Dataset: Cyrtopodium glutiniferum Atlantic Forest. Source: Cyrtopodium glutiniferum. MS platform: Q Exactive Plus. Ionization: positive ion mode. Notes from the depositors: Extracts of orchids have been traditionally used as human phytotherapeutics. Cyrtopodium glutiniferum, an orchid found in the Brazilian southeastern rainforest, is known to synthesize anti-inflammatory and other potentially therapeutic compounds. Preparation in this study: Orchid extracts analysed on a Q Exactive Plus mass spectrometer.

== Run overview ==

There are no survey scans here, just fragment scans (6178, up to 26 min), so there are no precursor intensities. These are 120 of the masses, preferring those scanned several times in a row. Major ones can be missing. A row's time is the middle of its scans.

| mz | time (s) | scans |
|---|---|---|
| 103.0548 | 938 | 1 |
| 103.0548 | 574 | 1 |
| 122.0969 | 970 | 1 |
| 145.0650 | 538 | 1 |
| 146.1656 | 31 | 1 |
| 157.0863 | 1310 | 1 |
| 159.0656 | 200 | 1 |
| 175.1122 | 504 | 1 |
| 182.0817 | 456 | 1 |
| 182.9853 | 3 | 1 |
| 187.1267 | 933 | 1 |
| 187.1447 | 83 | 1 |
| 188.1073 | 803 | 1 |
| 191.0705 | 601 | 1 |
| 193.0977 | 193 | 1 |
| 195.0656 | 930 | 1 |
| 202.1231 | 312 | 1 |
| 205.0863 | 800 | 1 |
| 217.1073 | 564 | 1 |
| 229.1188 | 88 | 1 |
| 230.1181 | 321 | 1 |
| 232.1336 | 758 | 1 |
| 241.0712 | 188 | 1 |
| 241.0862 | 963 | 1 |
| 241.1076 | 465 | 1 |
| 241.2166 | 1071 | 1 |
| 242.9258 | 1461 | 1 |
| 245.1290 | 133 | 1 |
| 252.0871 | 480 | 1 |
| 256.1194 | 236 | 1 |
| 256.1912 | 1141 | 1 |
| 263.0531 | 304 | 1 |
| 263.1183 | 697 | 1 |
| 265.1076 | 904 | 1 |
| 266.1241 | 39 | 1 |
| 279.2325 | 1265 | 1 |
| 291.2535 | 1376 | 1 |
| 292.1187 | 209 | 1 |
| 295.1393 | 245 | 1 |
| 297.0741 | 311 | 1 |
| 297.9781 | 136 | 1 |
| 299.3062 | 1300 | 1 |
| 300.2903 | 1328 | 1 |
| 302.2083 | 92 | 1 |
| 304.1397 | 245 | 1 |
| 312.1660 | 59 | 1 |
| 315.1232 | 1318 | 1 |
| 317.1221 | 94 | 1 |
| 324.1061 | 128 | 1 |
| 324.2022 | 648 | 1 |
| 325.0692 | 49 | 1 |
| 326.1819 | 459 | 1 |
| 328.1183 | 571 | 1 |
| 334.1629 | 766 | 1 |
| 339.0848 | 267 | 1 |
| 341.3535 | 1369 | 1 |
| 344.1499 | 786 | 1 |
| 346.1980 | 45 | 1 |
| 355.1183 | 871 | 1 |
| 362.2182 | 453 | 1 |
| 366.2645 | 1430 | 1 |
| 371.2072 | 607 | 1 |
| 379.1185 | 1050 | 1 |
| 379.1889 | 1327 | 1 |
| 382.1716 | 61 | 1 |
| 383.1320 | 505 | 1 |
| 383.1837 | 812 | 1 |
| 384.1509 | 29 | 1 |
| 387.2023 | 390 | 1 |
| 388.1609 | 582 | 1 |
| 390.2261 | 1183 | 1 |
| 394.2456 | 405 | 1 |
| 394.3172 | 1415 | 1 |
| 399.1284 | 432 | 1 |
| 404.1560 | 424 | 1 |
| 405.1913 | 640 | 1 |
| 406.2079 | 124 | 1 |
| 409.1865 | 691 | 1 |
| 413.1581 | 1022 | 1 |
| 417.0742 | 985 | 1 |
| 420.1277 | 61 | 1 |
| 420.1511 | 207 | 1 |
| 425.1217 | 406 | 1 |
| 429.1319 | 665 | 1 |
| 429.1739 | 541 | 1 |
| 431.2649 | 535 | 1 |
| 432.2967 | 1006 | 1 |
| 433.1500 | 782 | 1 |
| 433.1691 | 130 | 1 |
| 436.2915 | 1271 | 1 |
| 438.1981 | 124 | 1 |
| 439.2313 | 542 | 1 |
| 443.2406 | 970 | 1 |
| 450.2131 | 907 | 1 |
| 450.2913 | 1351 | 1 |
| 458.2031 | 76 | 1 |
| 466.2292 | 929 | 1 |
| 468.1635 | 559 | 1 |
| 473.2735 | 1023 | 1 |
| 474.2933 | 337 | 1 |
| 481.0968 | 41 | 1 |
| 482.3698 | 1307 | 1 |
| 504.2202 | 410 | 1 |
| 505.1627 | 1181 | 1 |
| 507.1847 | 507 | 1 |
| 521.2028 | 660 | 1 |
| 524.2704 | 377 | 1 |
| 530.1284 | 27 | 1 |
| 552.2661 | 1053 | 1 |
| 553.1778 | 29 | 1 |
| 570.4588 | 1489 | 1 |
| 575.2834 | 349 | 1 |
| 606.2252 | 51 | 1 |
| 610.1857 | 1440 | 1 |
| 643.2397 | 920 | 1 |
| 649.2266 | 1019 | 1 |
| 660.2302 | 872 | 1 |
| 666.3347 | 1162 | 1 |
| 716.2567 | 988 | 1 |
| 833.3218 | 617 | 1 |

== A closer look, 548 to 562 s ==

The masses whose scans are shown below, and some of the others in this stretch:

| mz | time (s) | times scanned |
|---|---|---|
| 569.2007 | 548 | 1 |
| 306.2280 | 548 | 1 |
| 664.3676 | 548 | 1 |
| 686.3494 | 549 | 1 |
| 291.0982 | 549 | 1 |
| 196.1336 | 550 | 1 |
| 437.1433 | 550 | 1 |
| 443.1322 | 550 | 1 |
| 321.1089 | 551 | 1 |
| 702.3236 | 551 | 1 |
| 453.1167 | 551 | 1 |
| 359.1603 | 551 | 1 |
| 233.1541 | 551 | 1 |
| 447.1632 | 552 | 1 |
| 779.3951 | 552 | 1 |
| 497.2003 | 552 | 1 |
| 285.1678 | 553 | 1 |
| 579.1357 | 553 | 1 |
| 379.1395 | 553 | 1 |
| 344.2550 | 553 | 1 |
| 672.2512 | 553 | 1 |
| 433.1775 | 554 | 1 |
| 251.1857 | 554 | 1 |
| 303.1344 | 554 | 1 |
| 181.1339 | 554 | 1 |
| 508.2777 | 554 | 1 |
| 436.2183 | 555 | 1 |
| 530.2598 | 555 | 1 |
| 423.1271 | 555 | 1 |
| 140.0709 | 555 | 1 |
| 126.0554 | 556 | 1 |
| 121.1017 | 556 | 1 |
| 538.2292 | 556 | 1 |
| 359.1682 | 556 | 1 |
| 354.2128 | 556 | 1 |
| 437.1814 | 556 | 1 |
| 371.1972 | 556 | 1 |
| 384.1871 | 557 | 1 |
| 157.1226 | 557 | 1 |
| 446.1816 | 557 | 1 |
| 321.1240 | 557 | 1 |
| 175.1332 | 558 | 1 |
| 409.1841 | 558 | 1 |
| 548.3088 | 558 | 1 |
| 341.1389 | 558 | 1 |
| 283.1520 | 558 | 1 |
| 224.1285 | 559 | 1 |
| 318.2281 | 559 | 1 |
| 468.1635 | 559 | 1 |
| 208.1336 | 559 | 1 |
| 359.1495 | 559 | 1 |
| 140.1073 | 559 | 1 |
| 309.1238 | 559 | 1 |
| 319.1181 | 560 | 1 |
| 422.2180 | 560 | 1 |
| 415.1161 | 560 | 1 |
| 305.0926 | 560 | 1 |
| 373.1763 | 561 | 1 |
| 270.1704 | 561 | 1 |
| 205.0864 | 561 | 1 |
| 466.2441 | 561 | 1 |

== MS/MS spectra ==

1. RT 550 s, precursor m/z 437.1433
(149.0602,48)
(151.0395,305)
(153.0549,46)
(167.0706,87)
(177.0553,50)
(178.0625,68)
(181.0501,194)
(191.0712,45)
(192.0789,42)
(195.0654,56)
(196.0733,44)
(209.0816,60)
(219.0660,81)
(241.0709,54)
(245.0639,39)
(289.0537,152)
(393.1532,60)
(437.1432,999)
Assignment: Likely formula C19H26O10 ([M+Na]+, ion C19H26NaO10+). Confidence 0.98.
Peaks:
- 149.0602 C9H9O2+
- 151.0395 C8H7O3+
- 153.0549 C8H9O3+
- 167.0706 C9H11O3+
- 177.0553 C10H9O3+
- 178.0625 C10H10O3+•
- 181.0501 C9H9O4+
- 191.0712 C11H11O3+
- 192.0789 C11H12O3+•
- 195.0654 C10H11O4+
- 196.0733 C10H12O4+•
- 209.0816 C11H13O4+
- 219.0660 C12H11O4+
- 245.0639 C8H14NaO7+
- 289.0537 C9H14NaO9+
- 393.1532 C18H26NaO8+ (CO2 lost)
- 437.1432 C19H26NaO10+ (precursor)
Structure candidates for C19H26O10 [M+Na]+, most likely first:
- 10% CC(CCc1ccc(O)cc1)OC1OC(COC(=O)CC(=O)O)C(O)C(O)C1O (in silico)
- 4% CC(C)c1ccc(CO)c(OC2OC(COC(=O)CC(=O)O)C(O)C(O)C2O)c1
- 86% something else

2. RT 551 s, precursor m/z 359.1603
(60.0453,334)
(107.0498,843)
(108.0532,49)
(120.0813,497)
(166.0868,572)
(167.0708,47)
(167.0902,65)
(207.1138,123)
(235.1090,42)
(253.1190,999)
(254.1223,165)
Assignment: Likely formula C19H22N2O5 ([M+H]+, ion C19H23N2O5+). Confidence 0.96.
Peaks:
- 60.0453 C2H6NO+
- 107.0498 C7H7O+
- 120.0813 C8H10N+
- 166.0868 C9H12NO2+
- 167.0708 C9H11O3+
- 207.1138 C11H15N2O2+
- 235.1090 C12H15N2O3+
- 253.1190 C12H17N2O4+

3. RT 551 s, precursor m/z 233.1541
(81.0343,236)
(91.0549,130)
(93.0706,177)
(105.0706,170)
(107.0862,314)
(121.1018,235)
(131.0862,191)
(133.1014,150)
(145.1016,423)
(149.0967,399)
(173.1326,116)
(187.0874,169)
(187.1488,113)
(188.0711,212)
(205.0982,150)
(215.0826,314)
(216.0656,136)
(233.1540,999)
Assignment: Composition C15H21O2+; not identified further. Confidence 1.00.
Peaks:
- 81.0343 C5H5O+
- 91.0549 C7H7+
- 93.0706 C7H9+
- 105.0706 C8H9+
- 107.0862 C8H11+
- 121.1018 C9H13+
- 131.0862 C10H11+
- 133.1014 C10H13+
- 145.1016 C11H13+ (C4H8O2 lost)
- 149.0967 C10H13O+ (C5H8O lost)
- 173.1326 C13H17+ (C2H4O2 lost)
- 187.1488 C14H19+ (CH2O2 lost)
- 233.1540 C15H21O2+ (precursor)

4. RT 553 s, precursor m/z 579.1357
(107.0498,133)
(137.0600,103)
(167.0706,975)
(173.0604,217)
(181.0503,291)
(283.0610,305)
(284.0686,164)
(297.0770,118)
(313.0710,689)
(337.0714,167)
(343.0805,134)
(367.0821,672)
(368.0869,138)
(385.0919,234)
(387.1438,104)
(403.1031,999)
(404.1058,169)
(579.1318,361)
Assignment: Likely formula C26H26O15 ([M+H]+, ion C26H27O15+). Confidence 1.00. Likely class: Flavonoids.
Peaks:
- 107.0498 C7H7O+
- 137.0600 C8H9O2+
- 167.0706 C9H11O3+
- 173.0604 C11H9O2+
- 181.0503 C9H9O4+
- 283.0610 C16H11O5+
- 284.0686 C16H12O5+•
- 297.0770 C17H13O5+
- 367.0821 C20H15O7+
- 579.1318 C26H27O15+ (precursor)

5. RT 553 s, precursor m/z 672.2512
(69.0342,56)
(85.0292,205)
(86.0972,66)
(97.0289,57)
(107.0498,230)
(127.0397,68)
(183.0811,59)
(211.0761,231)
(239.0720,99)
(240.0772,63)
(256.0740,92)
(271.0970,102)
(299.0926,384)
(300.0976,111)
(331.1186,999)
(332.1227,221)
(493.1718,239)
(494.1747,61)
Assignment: Likely formula C30H38O16 ([M+NH4]+, ion C30H42NO16+). Confidence 0.98.
Peaks:
- 69.0342 C4H5O+
- 85.0292 C4H5O2+
- 97.0289 C5H5O2+
- 107.0498 C7H7O+
- 127.0397 C6H7O3+
- 183.0811 C13H11O+
- 211.0761 C14H11O2+
- 239.0720 C15H11O3+
- 271.0970 C16H15O4+
- 299.0926 C17H15O5+
- 331.1186 C18H19O6+
- 493.1718 C24H29O11+

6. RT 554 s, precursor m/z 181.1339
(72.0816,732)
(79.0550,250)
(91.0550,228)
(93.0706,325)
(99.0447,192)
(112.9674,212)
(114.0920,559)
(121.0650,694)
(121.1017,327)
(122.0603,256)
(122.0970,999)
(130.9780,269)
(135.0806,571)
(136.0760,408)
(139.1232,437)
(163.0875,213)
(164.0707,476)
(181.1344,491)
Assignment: Likely formula C10H16N2O ([M+H]+, ion C10H17N2O+). Confidence 0.92.
Peaks:
- 72.0816 C4H10N+
- 79.0550 C6H7+
- 91.0550 C7H7+ (C3H10N2O lost)
- 93.0706 C7H9+ (C3H8N2O lost)
- 114.0920 C6H12NO+ (C4H5N lost)
- 121.0650 C8H9O+ (C2H8N2 lost)
- 121.1017 C9H13+ (CH4N2O lost)
- 122.0603 C7H8NO+ (C3H9N lost)
- 122.0970 C8H12N+ (C2H5NO lost)
- 135.0806 C9H11O+ (CH6N2 lost)
- 136.0760 C8H10NO+ (C2H7N lost)
- 139.1232 C8H15N2+ (C2H2O lost)
- 181.1344 C10H17N2O+ (precursor)
Structure candidates for C10H16N2O [M+H]+, most likely first:
- 14% CC(=O)NCCCCn1cccc1 (in silico)
- 86% something else

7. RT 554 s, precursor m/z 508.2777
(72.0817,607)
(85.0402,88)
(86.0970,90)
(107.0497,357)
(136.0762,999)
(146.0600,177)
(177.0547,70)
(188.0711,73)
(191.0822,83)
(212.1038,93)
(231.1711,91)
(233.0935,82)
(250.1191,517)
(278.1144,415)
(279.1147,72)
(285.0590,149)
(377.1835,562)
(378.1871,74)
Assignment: Likely formula C24H37N5O7 ([M+H]+, ion C24H38N5O7+). Confidence 0.99.
Peaks:
- 72.0817 C4H10N+
- 85.0402 C3H5N2O+
- 86.0970 C5H12N+
- 107.0497 C7H7O+
- 136.0762 C8H10NO+
- 146.0600 C9H8NO+
- 177.0547 C10H9O3+
- 188.0711 C11H10NO2+
- 191.0822 C10H11N2O2+
- 212.1038 C9H14N3O3+
- 231.1711 C11H23N2O3+
- 233.0935 C12H13N2O3+
- 250.1191 C12H16N3O3+
- 278.1144 C13H16N3O4+
- 279.1147 C17H15N2O2+
- 377.1835 C18H25N4O5+

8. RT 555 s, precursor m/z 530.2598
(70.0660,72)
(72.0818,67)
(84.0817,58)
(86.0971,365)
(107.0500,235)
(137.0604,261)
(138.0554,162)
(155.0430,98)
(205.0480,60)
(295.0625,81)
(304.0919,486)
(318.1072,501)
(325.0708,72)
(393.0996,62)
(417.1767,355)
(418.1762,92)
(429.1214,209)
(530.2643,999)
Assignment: Appears at about the same time as scan 7, and together they fit one molecule, C24H37N5O7, as [M+H]+ there and [M+Na]+ here. So this ion is probably C24H37N5NaO7+.
Peaks:
- 70.0660 C4H8N+
- 72.0818 C4H10N+
- 84.0817 C5H10N+
- 86.0971 C5H12N+
- 107.0500 C7H7O+
- 137.0604 C8H9O2+
- 138.0554 C7H8NO2+
- 155.0430 C4H8N2NaO3+
- 205.0480 C9H10NaO4+
- 304.0919 C12H15N3NaO5+
- 318.1072 C13H17N3NaO5+
- 325.0708 C16H14NaO6+
- 417.1767 C18H26N4NaO6+
- 530.2643 C24H37N5NaO7+ (precursor)

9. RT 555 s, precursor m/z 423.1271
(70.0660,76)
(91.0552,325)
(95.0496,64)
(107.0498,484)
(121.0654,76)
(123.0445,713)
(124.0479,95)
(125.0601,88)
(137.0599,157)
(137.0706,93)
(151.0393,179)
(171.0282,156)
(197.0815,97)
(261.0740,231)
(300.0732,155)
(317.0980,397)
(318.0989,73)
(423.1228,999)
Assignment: Neutral losses: C6H10O5 to 261.0740. Low-mass fragments fit 125.0601 C7H9O2+, 123.0445 C7H7O2+, 121.0654 C8H9O+, 107.0498 C7H7O+, 95.0496 C6H7O+. Formula: undetermined. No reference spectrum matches.

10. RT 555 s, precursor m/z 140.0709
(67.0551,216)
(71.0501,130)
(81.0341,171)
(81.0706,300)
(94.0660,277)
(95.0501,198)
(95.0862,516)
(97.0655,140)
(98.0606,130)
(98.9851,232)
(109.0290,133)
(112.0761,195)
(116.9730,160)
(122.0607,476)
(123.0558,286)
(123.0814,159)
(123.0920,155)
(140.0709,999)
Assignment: Composition C7H10NO2+; not identified further. Confidence 0.99.
Peaks:
- 67.0551 C5H7+ (C2H3NO2 lost)
- 71.0501 C4H7O+ (C3H3NO lost)
- 81.0341 C5H5O+ (C2H5NO lost)
- 81.0706 C6H9+ (CHNO2 lost)
- 94.0660 C6H8N+ (CH2O2 lost)
- 95.0501 C6H7O+ (CH3NO lost)
- 97.0655 C6H9O+ (HNCO lost)
- 98.0606 C5H8NO+ (C2H2O lost)
- 109.0290 C6H5O2+ (CH5N lost)
- 112.0761 C6H10NO+ (CO lost)
- 122.0607 C7H8NO+ (H2O lost)
- 140.0709 C7H10NO2+ (precursor)

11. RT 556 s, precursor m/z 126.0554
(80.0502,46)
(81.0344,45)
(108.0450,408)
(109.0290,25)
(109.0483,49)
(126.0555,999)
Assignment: Composition C6H8NO2+; not identified further. Confidence 1.00. Likely class: Phenols. May be an in-source fragment.
Peaks:
- 80.0502 C5H6N+ (CH2O2 lost)
- 81.0344 C5H5O+ (CH3NO lost)
- 108.0450 C6H6NO+ (H2O lost)
- 109.0290 C6H5O2+ (NH3 lost)
- 126.0555 C6H8NO2+ (precursor)

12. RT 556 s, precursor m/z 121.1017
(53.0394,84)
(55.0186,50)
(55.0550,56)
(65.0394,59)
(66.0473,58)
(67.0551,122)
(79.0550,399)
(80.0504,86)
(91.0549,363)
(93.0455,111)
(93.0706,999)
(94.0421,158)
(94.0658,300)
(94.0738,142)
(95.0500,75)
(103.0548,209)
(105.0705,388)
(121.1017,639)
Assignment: Composition C9H13+; not identified further. Confidence 0.96.
Peaks:
- 53.0394 C4H5+ (C5H8 lost)
- 55.0550 C4H7+ (C5H6 lost)
- 65.0394 C5H5+ (C4H8 lost)
- 67.0551 C5H7+ (C4H6 lost)
- 79.0550 C6H7+ (C3H6 lost)
- 91.0549 C7H7+ (C2H6 lost)
- 93.0706 C7H9+ (C2H4 lost)
- 105.0705 C8H9+ (CH4 lost)
- 121.1017 C9H13+ (precursor)

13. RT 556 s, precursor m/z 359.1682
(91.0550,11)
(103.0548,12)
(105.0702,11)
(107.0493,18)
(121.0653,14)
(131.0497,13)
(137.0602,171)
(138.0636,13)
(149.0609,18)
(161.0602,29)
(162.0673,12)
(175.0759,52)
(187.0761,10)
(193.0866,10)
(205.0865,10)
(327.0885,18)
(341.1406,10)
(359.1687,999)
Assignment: Likely formula C15H28O8 ([M+Na]+, ion C15H28NaO8+). This ion alone may not settle the call. Confidence 0.91.
Peaks:
- 91.0550 C7H7+
- 103.0548 C8H7+
- 105.0702 C8H9+
- 107.0493 C7H7O+
- 121.0653 C8H9O+
- 131.0497 C9H7O+
- 137.0602 C8H9O2+
- 149.0609 C9H9O2+
- 161.0602 C10H9O2+
- 175.0759 C11H11O2+
- 187.0761 C12H11O2+
- 193.0866 C11H13O3+
- 205.0865 C12H13O3+
- 359.1687 C15H28NaO8+ (precursor)

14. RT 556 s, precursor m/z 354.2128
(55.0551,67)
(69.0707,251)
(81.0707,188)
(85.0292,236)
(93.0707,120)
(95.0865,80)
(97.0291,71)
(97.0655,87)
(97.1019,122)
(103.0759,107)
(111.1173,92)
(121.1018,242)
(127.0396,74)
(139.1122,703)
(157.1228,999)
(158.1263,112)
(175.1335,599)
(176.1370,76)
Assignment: Elutes with scan 13, and the two masses fit one molecule, C15H28O8, as [M+Na]+ there and [M+NH4]+ here. That would make the ion C15H32NO8+.
Peaks:
- 55.0551 C4H7+
- 69.0707 C5H9+
- 81.0707 C6H9+
- 85.0292 C4H5O2+
- 93.0707 C7H9+
- 95.0865 C7H11+
- 97.0291 C5H5O2+
- 97.0655 C6H9O+
- 97.1019 C7H13+
- 103.0759 C5H11O2+
- 111.1173 C8H15+
- 121.1018 C9H13+
- 127.0396 C6H7O3+
- 139.1122 C9H15O+
- 157.1228 C9H17O2+
- 175.1335 C9H19O3+

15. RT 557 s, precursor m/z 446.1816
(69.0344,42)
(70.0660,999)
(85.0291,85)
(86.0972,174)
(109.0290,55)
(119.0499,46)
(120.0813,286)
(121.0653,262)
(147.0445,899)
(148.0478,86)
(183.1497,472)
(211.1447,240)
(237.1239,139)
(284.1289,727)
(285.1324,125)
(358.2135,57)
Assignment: Tentatively O=C(C=Cc1ccc(O)cc1)NCCc1ccc(OC2OC(CO)C(O)C(O)C2O)cc1 or a related isomer (C23H27NO8, [M+H]+). Confidence 0.50.
Peaks:
- 69.0344 C4H5O+
- 70.0660 C4H8N+
- 85.0291 C4H5O2+
- 86.0972 C5H12N+
- 109.0290 C6H5O2+
- 119.0499 C8H7O+
- 120.0813 C8H10N+
- 121.0653 C8H9O+
- 147.0445 C9H7O2+
- 284.1289 C17H18NO3+
Structure candidates for C23H27NO8 [M+H]+, most likely first:
- 12% O=C(C=Cc1ccc(O)cc1)NCCc1ccc(OC2OC(CO)C(O)C(O)C2O)cc1
- 11% O=C(C=Cc1ccc(OC2OC(CO)C(O)C(O)C2O)cc1)NCCc1ccc(O)cc1
- 77% something else

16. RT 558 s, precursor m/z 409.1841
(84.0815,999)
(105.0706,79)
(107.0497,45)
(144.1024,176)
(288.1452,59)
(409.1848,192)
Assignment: Low-mass fragments fit 144.1024 C7H14NO2+, 105.0706 C8H9+, 84.0815 C5H10N+. Often a marker: 84.0815 (lysine or pipecolate immonium); isomers are possible. Formula: undetermined. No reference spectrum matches.

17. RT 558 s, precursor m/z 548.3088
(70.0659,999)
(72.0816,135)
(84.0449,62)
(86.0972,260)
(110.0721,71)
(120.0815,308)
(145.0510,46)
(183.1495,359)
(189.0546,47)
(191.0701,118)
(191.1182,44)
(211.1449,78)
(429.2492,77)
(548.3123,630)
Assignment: Likely formula C27H41N5O7 ([M+H]+, ion C27H42N5O7+). Confidence 0.98. Likely class: Polypeptides.
Peaks:
- 70.0659 C4H8N+
- 72.0816 C4H10N+
- 84.0449 C4H6NO+
- 86.0972 C5H12N+
- 110.0721 C5H8N3+
- 120.0815 C8H10N+
- 183.1495 C10H19N2O+
- 191.0701 C9H9N3O2+•
- 191.1182 C11H15N2O+
- 211.1449 C11H19N2O2+
- 548.3123 C27H42N5O7+ (precursor)
Structure candidates for C27H41N5O7 [M+H]+, most likely first:
- 19% CCC(C)C(NC(=O)C1CCCN1)C(=O)NC(Cc1ccccc1)C(=O)NC(C)C(=O)NC(C(=O)O)C(C)O (in silico)
- 81% something else

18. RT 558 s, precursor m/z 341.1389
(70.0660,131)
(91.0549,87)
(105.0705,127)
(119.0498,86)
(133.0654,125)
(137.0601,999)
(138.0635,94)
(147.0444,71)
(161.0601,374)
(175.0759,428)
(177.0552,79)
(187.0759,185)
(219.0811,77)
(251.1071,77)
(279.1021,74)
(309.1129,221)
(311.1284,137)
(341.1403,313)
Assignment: Neutral losses: CH2O to 311.1284, CH4O to 309.1129. Ranked ion formulas (unconfirmed): C12H25N2O7S+ 0.76. Top candidate: [M+H]+ of C12H24N2O7S. Under C12H25N2O7S+: peaks explained: 311.1284 C11H23N2O6S+, 309.1129 C11H21N2O6S+, 279.1021 C10H19N2O5S+, 251.1071 C9H19N2O4S+, 219.0811 C8H15N2O3S+, 187.0759 C12H11O2+, 177.0552 C10H9O3+, 175.0759 C11H11O2+, 161.0601 C10H9O2+, 147.0444 C9H7O2+, 137.0601 C8H9O2+, 133.0654 C9H9O+, 119.0498 C8H7O+, 105.0705 C8H9+, 91.0549 C7H7+, 70.0660 C4H8N+. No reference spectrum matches.

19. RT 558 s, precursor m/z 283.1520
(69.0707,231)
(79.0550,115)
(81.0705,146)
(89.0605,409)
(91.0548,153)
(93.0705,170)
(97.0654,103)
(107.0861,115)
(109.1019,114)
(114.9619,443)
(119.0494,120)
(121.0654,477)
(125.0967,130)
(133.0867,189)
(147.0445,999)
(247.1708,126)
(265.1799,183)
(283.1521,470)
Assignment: Likely formula C13H24O5 ([M+Na]+, ion C13H24NaO5+). This ion alone may not settle the call. Confidence 0.76.
Peaks:
- 69.0707 C5H9+
- 79.0550 C6H7+
- 81.0705 C6H9+
- 89.0605 C4H9O2+
- 91.0548 C7H7+
- 93.0705 C7H9+
- 97.0654 C6H9O+
- 107.0861 C8H11+
- 109.1019 C8H13+
- 119.0494 C8H7O+
- 121.0654 C8H9O+
- 125.0967 C8H13O+
- 133.0867 C6H13O3+
- 283.1521 C13H24NaO5+ (precursor)

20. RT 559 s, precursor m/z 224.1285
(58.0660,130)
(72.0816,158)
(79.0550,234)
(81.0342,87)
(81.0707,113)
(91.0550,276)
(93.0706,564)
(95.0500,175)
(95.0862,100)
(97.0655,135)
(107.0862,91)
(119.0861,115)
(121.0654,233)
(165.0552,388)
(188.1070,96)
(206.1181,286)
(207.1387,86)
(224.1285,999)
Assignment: Composition C12H18NO3+; not identified further. Confidence 0.99.
Peaks:
- 58.0660 C3H8N+
- 72.0816 C4H10N+
- 79.0550 C6H7+
- 81.0342 C5H5O+
- 81.0707 C6H9+
- 91.0550 C7H7+
- 93.0706 C7H9+
- 95.0500 C6H7O+
- 95.0862 C7H11+
- 97.0655 C6H9O+
- 107.0862 C8H11+
- 119.0861 C9H11+
- 121.0654 C8H9O+
- 165.0552 C9H9O3+ (C3H9N lost)
- 188.1070 C12H14NO+ (2 H2O lost)
- 206.1181 C12H16NO2+ (H2O lost)
- 224.1285 C12H18NO3+ (precursor)

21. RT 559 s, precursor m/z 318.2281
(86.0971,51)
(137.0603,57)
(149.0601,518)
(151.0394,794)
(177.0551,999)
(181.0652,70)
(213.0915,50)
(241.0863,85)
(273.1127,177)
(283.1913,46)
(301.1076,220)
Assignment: Ion formula probably C16H32NO5+. This spectrum alone may not be enough to confirm it. Some main peaks are unassigned, so the spectrum may be mixed.

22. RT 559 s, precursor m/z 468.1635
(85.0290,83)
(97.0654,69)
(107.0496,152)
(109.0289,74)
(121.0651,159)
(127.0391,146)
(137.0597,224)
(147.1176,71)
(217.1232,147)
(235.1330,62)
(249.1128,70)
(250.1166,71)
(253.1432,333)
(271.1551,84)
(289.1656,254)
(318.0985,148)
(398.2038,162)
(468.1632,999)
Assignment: Comes out with scan 15, and together they fit one molecule, C23H27NO8, as [M+H]+ there and [M+Na]+ here. The ion is then C23H27NNaO8+.
Peaks:
- 85.0290 C4H5O2+
- 97.0654 C6H9O+
- 107.0496 C7H7O+
- 109.0289 C6H5O2+
- 121.0651 C8H9O+
- 127.0391 C6H7O3+
- 137.0597 C8H9O2+
- 147.1176 C11H15+
- 217.1232 C14H17O2+
- 249.1128 C14H17O4+
- 271.1551 C14H23O5+
- 318.0985 C16H16NO6+
- 468.1632 C23H27NNaO8+ (precursor)

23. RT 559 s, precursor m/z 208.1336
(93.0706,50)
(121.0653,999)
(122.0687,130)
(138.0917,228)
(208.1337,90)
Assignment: Composition C12H18NO2+; not identified further. Confidence 1.00. Likely class: Phenols.
Peaks:
- 93.0706 C7H9+
- 121.0653 C8H9O+ (C4H9NO lost)
- 138.0917 C8H12NO+ (C4H6O lost)
- 208.1337 C12H18NO2+ (precursor)

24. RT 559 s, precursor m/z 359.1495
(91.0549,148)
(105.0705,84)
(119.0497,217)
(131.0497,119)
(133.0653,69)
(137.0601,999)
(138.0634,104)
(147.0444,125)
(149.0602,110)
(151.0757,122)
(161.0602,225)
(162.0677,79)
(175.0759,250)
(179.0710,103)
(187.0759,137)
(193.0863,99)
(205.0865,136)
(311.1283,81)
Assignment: Tentatively COc1cc(C(O)C(CO)Oc2ccc(C=CCO)cc2OC)ccc1O (C20H24O7, [M+H-H2O]+). Confidence 0.59.
Peaks:
- 91.0549 C7H7+
- 105.0705 C8H9+
- 119.0497 C8H7O+
- 131.0497 C9H7O+
- 133.0653 C9H9O+
- 137.0601 C8H9O2+
- 147.0444 C9H7O2+
- 149.0602 C9H9O2+
- 151.0757 C9H11O2+
- 161.0602 C10H9O2+
- 175.0759 C11H11O2+
- 179.0710 C10H11O3+
- 187.0759 C12H11O2+
- 193.0863 C11H13O3+
- 205.0865 C12H13O3+
Structure candidates for C20H24O7 [M+H-H2O]+, most likely first:
- 59% COc1cc(C(O)C(CO)Oc2ccc(C=CCO)cc2OC)ccc1O
- 41% something else

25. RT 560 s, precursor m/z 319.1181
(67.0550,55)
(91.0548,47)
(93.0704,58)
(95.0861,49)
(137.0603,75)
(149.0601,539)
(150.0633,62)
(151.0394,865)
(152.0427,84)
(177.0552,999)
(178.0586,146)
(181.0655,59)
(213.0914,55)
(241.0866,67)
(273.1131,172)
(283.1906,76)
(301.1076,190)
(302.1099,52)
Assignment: Likely formula C17H18O6 ([M+H]+, ion C17H19O6+). Confidence 0.96.
Peaks:
- 67.0550 C5H7+
- 91.0548 C7H7+
- 93.0704 C7H9+
- 95.0861 C7H11+
- 137.0603 C8H9O2+
- 149.0601 C9H9O2+
- 151.0394 C8H7O3+
- 177.0552 C10H9O3+
- 181.0655 C13H9O+
- 213.0914 C14H13O2+
- 241.0866 C15H13O3+ (C2H6O3 lost)
- 273.1131 C16H17O4+ (CH2O2 lost)
Structure candidates for C17H18O6 [M+H]+, most likely first:
- 41% COc1cc(C(=O)C(CO)c2ccc(O)c(OC)c2)ccc1O
- 18% Erone, COc1cc(C(=O)C(CO)Oc2ccccc2OC)ccc1O
- 7% COc1ccc(C(=O)C(O)Cc2ccc(O)c(OC)c2)c(O)c1
- 4% COc1ccc(O)c(C(=O)C(CO)c2ccc(OC)c(O)c2)c1
- 30% something else

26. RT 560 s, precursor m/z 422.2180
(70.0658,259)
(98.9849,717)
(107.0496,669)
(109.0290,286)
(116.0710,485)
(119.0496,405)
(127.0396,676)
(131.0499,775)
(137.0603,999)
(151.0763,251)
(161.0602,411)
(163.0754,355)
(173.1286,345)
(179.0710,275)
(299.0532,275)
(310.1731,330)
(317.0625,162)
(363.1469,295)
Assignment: Ion formula probably C22H32NO7+. Confidence 0.79.
Peaks:
- 107.0496 C7H7O+
- 109.0290 C6H5O2+
- 119.0496 C8H7O+
- 127.0396 C6H7O3+
- 131.0499 C9H7O+
- 137.0603 C8H9O2+
- 151.0763 C9H11O2+
- 161.0602 C10H9O2+
- 163.0754 C10H11O2+
- 179.0710 C10H11O3+
- 363.1469 C19H23O7+ (C3H9N lost)

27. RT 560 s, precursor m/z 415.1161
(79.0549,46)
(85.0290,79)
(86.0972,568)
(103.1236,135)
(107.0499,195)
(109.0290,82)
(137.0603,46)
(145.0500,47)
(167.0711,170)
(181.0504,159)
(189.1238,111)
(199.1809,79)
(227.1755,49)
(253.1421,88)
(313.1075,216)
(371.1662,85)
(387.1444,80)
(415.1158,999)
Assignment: Low-mass fragments fit 167.0711 C9H11O3+, 109.0290 C6H5O2+, 107.0499 C7H7O+, 103.1236 C5H15N2+, 86.0972 C5H12N+, 85.0290 C4H5O2+, 79.0549 C6H7+. Often a marker: 86.0972 (leucine or isoleucine immonium); isomers are possible. Formula: undetermined. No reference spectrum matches.

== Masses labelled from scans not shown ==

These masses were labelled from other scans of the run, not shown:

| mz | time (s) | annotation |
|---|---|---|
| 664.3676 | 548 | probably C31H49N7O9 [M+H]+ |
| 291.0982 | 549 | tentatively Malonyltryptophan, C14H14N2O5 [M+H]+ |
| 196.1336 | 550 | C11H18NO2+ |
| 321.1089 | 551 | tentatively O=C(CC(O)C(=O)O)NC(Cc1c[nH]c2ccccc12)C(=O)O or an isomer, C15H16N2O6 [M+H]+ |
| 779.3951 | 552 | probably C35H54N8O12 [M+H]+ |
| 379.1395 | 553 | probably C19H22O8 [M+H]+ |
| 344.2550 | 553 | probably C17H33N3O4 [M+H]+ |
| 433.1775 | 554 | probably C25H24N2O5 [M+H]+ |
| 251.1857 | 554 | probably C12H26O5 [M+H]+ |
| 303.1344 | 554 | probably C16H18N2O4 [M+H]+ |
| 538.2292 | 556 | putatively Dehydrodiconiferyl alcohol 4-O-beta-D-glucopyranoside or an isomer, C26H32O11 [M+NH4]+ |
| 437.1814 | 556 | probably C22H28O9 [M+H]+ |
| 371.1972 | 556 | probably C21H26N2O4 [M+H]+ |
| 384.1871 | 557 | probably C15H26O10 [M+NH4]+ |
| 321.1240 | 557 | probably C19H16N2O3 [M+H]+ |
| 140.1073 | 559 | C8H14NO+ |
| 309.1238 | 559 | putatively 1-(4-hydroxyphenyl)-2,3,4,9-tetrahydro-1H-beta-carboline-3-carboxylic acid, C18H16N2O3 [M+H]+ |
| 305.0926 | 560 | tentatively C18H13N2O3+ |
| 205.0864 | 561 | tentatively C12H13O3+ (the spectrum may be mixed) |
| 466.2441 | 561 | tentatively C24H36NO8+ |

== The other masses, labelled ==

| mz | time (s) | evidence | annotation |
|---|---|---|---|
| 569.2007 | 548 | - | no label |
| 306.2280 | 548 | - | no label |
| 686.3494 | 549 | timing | probably [M+Na]+ of the molecule that gives 664.3676 (C31H49N7O9) |
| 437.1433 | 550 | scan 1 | probably C19H26O10 [M+Na]+ |
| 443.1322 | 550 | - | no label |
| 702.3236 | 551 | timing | probably [M+K]+ of the molecule that gives 664.3676 (C31H49N7O9) |
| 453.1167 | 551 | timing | probably [M+K]+ of the molecule that gives 437.1433 (C19H26O10) |
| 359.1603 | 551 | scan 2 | probably C19H22N2O5 [M+H]+ |
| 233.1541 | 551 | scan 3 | C15H21O2+ |
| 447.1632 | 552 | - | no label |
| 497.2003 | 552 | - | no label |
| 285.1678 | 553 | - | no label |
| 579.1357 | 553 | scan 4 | probably C26H26O15 [M+H]+ |
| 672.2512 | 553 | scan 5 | probably C30H38O16 [M+NH4]+ |
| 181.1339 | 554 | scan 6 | probably C10H16N2O [M+H]+ |
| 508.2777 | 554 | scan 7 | probably C24H37N5O7 [M+H]+ |
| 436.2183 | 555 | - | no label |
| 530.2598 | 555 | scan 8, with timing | probably [M+Na]+ of the molecule that gives 508.2777 (C24H37N5O7) |
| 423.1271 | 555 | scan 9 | no label |
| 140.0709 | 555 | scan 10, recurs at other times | C7H10NO2+ (perhaps background, or a peak's tail) |
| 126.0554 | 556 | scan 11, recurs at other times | C6H8NO2+ (perhaps background, or a peak's tail) |
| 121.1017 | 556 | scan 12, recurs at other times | C9H13+ (perhaps background, or a peak's tail) |
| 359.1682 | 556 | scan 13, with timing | probably [M+Na]+ of the molecule that gives 354.2128 (C15H28O8) |
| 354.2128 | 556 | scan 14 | probably C15H28O8 [M+NH4]+ |
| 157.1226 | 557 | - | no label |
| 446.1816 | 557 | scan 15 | tentatively O=C(C=Cc1ccc(O)cc1)NCCc1ccc(OC2OC(CO)C(O)C(O)C2O)cc1 or an isomer, C23H27NO8 [M+H]+ |
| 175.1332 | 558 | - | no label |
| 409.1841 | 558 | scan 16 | no label |
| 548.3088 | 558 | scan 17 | probably C27H41N5O7 [M+H]+ |
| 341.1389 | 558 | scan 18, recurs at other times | no label (perhaps background, or a peak's tail) |
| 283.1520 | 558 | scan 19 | probably C13H24O5 [M+Na]+ |
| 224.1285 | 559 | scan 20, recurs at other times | C12H18NO3+ (perhaps background, or a peak's tail) |
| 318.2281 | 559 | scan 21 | tentatively C16H32NO5+ (the spectrum may be mixed) |
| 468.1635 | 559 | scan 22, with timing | probably [M+Na]+ of the molecule that gives 446.1816 (C23H27NO8) |
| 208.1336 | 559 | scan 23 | C12H18NO2+ |
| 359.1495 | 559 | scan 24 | tentatively COc1cc(C(O)C(CO)Oc2ccc(C=CCO)cc2OC)ccc1O, C20H24O7 [M+H-H2O]+ |
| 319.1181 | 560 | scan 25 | probably C17H18O6 [M+H]+ |
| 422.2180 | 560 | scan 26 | tentatively C22H32NO7+ |
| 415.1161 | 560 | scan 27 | no label |
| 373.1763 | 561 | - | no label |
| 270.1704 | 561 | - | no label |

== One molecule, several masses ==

- At 548 s, 3 masses probably come from one molecule, C31H49N7O9: 664.3676 [M+H]+, 686.3494 [M+Na]+ and 702.3236 [M+K]+.
- At 550 s, 2 masses probably come from one molecule, C19H26O10: 437.1433 [M+Na]+ and 453.1167 [M+K]+.
- At 554 s, 2 masses probably come from one molecule, C24H37N5O7: 508.2777 [M+H]+ and 530.2598 [M+Na]+.
- At 556 s, 2 masses probably come from one molecule, C15H28O8: 354.2128 [M+NH4]+ and 359.1682 [M+Na]+.
- At 557 s, 2 masses probably come from one molecule, tentatively O=C(C=Cc1ccc(O)cc1)NCCc1ccc(OC2OC(CO)C(O)C(O)C2O)cc1 or an isomer (C23H27NO8): 446.1816 [M+H]+ and 468.1635 [M+Na]+.